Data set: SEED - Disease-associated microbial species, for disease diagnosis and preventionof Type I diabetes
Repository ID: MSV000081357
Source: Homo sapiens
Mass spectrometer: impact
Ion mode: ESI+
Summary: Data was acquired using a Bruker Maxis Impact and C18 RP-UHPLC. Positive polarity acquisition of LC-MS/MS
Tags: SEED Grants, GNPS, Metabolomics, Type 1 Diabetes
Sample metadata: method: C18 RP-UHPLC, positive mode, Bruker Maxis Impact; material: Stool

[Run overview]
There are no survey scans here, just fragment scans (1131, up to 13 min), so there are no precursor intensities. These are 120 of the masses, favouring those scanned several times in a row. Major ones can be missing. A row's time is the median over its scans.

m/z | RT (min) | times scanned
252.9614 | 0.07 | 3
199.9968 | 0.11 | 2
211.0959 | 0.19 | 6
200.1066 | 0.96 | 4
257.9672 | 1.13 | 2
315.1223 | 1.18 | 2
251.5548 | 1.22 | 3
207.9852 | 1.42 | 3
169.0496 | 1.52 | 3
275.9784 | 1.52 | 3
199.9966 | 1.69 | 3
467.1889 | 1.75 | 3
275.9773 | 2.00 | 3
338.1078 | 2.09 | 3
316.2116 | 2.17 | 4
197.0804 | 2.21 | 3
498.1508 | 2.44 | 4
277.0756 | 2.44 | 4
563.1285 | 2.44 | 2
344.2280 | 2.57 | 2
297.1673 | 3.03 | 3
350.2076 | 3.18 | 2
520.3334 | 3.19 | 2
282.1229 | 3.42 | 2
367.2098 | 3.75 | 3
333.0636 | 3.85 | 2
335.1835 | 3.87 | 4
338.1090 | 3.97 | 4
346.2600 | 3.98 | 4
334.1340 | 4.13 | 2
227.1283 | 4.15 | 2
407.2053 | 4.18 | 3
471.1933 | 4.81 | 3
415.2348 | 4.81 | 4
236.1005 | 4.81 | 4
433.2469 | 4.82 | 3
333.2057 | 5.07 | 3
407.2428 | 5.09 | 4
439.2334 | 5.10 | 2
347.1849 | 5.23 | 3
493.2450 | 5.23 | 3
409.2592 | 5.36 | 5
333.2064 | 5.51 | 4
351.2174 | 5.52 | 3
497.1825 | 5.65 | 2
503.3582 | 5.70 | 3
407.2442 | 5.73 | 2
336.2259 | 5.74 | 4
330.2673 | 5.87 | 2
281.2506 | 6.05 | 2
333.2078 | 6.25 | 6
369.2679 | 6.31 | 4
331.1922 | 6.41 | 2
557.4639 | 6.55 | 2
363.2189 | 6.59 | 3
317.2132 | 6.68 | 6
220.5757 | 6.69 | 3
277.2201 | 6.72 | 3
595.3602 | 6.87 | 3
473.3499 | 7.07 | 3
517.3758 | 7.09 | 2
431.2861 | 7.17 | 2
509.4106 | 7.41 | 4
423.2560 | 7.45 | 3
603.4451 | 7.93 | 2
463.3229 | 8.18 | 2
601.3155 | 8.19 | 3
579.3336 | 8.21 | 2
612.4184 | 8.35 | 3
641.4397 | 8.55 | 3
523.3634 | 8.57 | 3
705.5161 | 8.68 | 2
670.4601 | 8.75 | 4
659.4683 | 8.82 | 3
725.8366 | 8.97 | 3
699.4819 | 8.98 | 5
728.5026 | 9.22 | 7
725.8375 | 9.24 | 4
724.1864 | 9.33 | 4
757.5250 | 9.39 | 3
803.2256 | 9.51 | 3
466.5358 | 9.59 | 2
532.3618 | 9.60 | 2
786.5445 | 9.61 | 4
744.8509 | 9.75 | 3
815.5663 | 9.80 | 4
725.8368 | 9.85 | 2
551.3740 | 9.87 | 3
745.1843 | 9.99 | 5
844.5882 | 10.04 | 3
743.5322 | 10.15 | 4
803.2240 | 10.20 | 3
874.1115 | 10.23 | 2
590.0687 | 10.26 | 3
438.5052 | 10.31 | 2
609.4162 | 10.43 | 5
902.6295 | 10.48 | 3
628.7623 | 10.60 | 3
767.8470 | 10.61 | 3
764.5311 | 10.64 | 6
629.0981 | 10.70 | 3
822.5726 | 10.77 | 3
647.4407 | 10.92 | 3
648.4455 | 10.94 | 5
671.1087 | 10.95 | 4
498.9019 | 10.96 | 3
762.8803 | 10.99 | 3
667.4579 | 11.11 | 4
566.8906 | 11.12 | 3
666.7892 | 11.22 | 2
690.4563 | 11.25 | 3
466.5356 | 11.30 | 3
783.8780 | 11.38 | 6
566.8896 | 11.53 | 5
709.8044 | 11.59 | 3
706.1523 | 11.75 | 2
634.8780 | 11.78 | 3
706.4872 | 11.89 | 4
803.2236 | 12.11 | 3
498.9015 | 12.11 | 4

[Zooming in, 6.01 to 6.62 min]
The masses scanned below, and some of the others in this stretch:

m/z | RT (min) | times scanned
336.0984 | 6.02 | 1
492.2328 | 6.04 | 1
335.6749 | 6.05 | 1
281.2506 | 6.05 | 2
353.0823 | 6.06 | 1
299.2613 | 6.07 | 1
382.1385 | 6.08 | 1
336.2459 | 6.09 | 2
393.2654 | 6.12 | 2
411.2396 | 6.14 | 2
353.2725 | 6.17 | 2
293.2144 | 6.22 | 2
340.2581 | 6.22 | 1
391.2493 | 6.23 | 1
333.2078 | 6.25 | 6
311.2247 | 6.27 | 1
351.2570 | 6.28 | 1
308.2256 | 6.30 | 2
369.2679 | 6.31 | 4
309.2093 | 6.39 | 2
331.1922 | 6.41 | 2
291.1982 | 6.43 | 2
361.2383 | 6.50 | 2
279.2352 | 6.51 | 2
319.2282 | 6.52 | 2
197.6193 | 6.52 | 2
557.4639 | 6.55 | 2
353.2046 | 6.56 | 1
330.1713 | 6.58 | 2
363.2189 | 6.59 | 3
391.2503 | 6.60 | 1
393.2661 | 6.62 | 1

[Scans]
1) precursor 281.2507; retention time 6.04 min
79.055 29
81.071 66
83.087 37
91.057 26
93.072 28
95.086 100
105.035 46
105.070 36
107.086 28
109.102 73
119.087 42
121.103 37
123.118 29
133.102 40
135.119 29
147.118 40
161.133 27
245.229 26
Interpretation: Best ion formula, uncertain: C18H33O2+. This scan alone may not settle the call.

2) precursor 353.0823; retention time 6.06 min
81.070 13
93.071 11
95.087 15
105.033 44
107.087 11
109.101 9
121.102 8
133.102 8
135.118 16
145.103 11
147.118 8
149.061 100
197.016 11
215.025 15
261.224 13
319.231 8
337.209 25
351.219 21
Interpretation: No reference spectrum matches. No confident formula. Fragments with one fitting formula: 135.118 C10H15+, 107.087 C8H11+, 95.087 C7H11+, 93.071 C7H9+, 81.070 C6H9+.

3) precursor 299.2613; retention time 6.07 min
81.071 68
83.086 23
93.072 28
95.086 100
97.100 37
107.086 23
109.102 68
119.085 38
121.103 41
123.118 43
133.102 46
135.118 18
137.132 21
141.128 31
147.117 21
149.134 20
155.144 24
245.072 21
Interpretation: Fragment formulas: 109.102 C8H13+, 95.086 C7H11+, 81.071 C6H9+. Tentatively the lipid FA 16:1;O ethyl ester (C18H34O3, [M+H]+).

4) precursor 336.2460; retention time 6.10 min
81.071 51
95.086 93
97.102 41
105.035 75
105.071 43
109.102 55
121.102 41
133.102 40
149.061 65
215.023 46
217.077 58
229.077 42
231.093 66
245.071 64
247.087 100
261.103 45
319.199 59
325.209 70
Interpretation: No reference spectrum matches. No confident formula. Fragments with one fitting formula: 121.102 C9H13+, 97.102 C7H13+, 81.071 C6H9+.

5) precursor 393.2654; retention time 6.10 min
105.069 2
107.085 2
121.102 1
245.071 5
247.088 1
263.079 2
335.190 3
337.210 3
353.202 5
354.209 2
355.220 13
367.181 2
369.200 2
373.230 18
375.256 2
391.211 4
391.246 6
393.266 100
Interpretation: Assigned product ions: 375.256 C23H35O4+, 107.085 C8H11+, 105.069 C8H9+. Best ion formula, uncertain: C23H37O5+.

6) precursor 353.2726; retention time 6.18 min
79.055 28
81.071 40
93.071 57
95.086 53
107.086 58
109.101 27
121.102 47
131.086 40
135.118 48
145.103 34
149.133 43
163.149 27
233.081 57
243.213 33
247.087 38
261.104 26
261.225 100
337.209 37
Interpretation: Best ion formula, uncertain: C21H37O4+. This scan alone may not settle the call.

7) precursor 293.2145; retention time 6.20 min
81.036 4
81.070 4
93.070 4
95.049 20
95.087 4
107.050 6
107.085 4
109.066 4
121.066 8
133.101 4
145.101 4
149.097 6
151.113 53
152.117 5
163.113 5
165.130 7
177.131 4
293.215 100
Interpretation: Fragment formulas: 151.113 C10H15O+, 95.049 C6H7O+. Composition C18H29O3+; not identified further.

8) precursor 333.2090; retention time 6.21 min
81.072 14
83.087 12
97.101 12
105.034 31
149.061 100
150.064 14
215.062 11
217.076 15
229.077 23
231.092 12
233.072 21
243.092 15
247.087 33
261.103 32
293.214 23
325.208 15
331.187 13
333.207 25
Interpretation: Best ion formula, uncertain: C20H29O4+. This scan alone may not settle the call.

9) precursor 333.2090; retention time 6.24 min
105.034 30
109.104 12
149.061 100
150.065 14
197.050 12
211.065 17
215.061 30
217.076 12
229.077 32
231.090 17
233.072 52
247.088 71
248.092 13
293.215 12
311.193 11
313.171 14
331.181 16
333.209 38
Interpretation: Best ion formula, uncertain: C20H29O4+. This scan alone may not settle the call. Much of the strong signal is not assigned to this ion.

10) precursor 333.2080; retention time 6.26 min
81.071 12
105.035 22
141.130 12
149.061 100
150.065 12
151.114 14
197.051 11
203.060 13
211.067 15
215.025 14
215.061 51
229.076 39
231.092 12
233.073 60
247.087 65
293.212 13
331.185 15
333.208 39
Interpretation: Best ion formula, uncertain: C20H29O4+. This scan alone may not settle the call. Much of the strong signal is not assigned to this ion.

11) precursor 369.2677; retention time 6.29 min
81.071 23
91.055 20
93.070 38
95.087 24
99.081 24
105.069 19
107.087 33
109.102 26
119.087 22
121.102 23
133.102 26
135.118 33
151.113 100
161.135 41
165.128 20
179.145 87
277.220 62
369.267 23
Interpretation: Tentatively the lipid MG 18:3;O (C21H36O5, [M+H]+). This scan alone may not settle the call.

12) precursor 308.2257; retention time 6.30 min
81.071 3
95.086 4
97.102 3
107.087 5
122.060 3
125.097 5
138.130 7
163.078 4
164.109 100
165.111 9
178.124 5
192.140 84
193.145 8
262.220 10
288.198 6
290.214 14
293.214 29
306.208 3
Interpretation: Fragments: 290.214 C18H28NO2+, 262.220 C17H28NO+, 192.140 C12H18NO+, 164.109 C10H14NO+. Ion C18H30NO3+, likely [M+H]+ of C18H29NO3; structure open.
Ranked candidates for C18H29NO3 [M+H]+: CCCCCc1ccc(C(=O)CCCCCCCC(=O)O)[nH]1 (in silico): 0.15 | none of these: 0.85

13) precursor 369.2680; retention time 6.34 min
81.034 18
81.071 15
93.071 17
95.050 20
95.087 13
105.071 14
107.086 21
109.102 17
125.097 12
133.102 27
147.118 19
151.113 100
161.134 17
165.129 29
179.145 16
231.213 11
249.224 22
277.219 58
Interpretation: Assigned product ions: 277.219 C18H29O2+, 151.113 C10H15O+. Probably MG 18:3;O, C21H36O5, as [M+H]+.

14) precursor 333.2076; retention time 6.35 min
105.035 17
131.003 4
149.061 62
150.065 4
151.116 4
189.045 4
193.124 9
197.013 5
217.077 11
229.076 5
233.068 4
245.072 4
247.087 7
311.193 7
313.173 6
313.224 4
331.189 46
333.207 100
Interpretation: Best ion formula, uncertain: C18H30NaO4+. This ion alone may not settle the call.

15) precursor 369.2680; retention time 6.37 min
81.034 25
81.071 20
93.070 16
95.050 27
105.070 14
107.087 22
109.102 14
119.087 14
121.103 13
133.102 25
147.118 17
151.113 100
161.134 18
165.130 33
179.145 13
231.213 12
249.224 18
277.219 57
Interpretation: Fragments: 277.219 C18H29O2+, 165.130 C11H17O+, 151.113 C10H15O+. Probably MG 18:3;O, C21H36O5, as [M+H]+.

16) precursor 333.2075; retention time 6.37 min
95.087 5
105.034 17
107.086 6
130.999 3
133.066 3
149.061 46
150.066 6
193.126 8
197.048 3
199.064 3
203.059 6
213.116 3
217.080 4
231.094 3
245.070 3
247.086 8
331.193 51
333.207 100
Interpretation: Best ion formula, uncertain: C18H30NaO4+. This ion alone may not settle the call.

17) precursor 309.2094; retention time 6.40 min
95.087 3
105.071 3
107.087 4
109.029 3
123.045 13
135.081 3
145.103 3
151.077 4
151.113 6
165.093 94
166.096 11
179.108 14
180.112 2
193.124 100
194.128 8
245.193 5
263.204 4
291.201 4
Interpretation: Assigned product ions: 263.204 C17H27O2+, 193.124 C12H17O2+, 179.108 C11H15O2+, 165.093 C10H13O2+, 151.113 C10H15O+, 123.045 C7H7O2+. Ion C18H29O4+, likely [M+H]+ of C18H28O4; structure open.

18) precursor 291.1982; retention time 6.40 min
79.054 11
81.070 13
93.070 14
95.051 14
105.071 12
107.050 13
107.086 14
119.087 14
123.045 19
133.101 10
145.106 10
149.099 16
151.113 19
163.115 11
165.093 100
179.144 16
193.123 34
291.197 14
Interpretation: Elutes with scan 17, and together they fit one molecule, C18H28O4, as [M+H]+ there and [M+H-H2O]+ here. So this ion is probably C18H27O3+.

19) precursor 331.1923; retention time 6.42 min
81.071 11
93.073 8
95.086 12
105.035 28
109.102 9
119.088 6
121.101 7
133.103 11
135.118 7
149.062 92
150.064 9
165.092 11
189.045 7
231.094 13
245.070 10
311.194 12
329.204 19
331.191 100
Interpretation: Appears at about the same time as scan 17, and together they fit one molecule, C18H28O4, as [M+H]+ there and [M+Na]+ here. The ion is then C18H28NaO4+.

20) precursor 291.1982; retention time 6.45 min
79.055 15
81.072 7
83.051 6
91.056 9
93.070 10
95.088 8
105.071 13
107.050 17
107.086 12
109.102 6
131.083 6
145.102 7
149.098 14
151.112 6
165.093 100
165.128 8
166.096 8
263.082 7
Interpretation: Appears at about the same time as scan 17, and together they fit one molecule, C18H28O4, as [M+H]+ there and [M+H-H2O]+ here. The ion is then C18H27O3+.

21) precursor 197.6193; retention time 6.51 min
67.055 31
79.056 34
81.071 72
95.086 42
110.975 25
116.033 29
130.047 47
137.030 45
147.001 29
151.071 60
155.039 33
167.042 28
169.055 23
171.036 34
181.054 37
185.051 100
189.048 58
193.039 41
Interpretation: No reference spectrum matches. No confident formula.

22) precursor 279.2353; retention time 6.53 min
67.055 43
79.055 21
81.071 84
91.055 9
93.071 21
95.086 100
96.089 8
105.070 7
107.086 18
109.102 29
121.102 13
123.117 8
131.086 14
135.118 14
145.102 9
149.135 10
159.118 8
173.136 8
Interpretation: Assigned product ions: 109.102 C8H13+, 95.086 C7H11+, 81.071 C6H9+, 67.055 C5H7+. Probably FA 18:3, C18H30O2, as [M+H]+.

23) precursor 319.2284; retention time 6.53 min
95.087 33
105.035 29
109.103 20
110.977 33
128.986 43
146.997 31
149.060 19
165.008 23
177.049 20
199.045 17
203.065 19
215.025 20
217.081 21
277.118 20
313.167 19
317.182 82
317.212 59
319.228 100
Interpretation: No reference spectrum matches. No confident formula. Fragments with one fitting formula: 95.087 C7H11+.

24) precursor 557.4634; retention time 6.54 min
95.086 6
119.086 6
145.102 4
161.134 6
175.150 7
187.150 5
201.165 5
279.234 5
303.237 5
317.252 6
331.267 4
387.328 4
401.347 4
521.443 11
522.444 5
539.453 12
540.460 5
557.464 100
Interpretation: Elutes with scan 22, and the two masses fit one molecule, C18H30O2, as [M+H]+ there and [2M+H]+ here. So this ion is probably C36H61O4+.

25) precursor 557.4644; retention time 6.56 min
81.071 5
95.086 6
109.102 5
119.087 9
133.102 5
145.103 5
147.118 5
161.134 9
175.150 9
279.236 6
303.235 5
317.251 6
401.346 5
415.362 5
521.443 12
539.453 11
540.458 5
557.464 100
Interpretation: Comes out with scan 22, and together they fit one molecule, C18H30O2, as [M+H]+ there and [2M+H]+ here. The ion is then C36H61O4+.

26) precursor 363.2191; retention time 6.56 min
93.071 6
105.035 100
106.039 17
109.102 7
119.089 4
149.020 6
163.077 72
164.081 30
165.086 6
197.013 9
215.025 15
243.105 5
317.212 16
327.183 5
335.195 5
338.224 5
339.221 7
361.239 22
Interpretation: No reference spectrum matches. No confident formula. Losses from the precursor: CH2O2 to 317.212. Fragments with one fitting formula: 109.102 C8H13+, 93.071 C7H9+.

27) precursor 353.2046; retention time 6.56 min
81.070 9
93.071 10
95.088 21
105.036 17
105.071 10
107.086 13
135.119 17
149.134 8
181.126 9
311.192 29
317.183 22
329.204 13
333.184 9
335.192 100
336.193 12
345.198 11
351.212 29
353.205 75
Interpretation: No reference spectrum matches. No confident formula. Losses from the precursor: H2O to 335.192, 2 H2O to 317.183, C2H2O to 311.192. Fragments with one fitting formula: 149.134 C11H17+, 135.119 C10H15+, 107.086 C8H11+, 93.071 C7H9+.

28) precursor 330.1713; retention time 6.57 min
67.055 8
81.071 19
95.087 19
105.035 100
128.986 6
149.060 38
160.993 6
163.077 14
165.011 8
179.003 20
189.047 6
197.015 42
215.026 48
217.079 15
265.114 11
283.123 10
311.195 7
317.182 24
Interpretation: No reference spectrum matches. Ranked ion formulas (unconfirmed): C16H28NO4S+ 0.11. Fragments with one fitting formula: 95.087 C7H11+, 81.071 C6H9+, 67.055 C5H7+.

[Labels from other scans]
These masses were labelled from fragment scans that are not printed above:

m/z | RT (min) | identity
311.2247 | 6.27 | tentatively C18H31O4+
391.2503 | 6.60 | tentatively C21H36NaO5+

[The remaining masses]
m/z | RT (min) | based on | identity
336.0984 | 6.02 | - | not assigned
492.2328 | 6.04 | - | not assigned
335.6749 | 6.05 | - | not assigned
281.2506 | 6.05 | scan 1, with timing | probably [M+H-H2O]+ of the molecule that gives 299.2613 (tentatively FA 16:1;O ethyl ester)
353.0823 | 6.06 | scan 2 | not assigned
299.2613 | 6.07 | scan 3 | tentatively FA 16:1;O ethyl ester, C18H34O3 [M+H]+
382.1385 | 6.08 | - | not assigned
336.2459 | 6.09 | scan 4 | not assigned
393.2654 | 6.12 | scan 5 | tentatively C23H37O5+
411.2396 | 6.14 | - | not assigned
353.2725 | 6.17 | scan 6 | tentatively C21H37O4+
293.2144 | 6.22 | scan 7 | C18H29O3+
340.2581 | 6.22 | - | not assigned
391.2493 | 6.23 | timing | probably [M+Na]+ of the molecule that gives 369.2679 (likely MG 18:3;O)
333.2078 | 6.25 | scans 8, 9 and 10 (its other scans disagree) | tentatively C20H29O4+
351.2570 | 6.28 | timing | probably [M+H-H2O]+ of the molecule that gives 369.2679 (likely MG 18:3;O)
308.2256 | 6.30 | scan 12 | probably C18H29NO3 [M+H]+
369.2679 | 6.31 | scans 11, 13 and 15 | likely MG 18:3;O, C21H36O5 [M+H]+
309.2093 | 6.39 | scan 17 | probably C18H28O4 [M+H]+
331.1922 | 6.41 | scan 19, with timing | probably [M+Na]+ of the molecule that gives 309.2093 (C18H28O4)
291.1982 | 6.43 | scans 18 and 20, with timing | probably [M+H-H2O]+ of the molecule that gives 309.2093 (C18H28O4)
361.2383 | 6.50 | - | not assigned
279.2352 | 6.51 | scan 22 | likely FA 18:3, C18H30O2 [M+H]+
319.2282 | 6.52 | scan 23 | not assigned
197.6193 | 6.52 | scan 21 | not assigned
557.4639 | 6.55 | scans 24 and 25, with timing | probably [2M+H]+ of the molecule that gives 279.2352 (likely FA 18:3)
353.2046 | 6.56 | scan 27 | not assigned
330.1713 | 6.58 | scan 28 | not assigned
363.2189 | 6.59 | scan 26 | not assigned
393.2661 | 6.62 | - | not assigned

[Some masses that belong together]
- At 6.07 min, 2 masses probably come from one molecule, tentatively FA 16:1;O ethyl ester (C18H34O3): 299.2613 [M+H]+ and 281.2506 [M+H-H2O]+.
- At 6.31 min, 3 masses probably come from one molecule, likely MG 18:3;O (C21H36O5): 369.2679 [M+H]+, 391.2493 [M+Na]+ and 351.2570 [M+H-H2O]+.
- At 6.39 min, 3 masses probably come from one molecule, C18H28O4: 309.2093 [M+H]+, 331.1922 [M+Na]+ and 291.1982 [M+H-H2O]+.
- At 6.51 min, 2 masses probably come from one molecule, likely FA 18:3 (C18H30O2): 279.2352 [M+H]+ and 557.4639 [2M+H]+.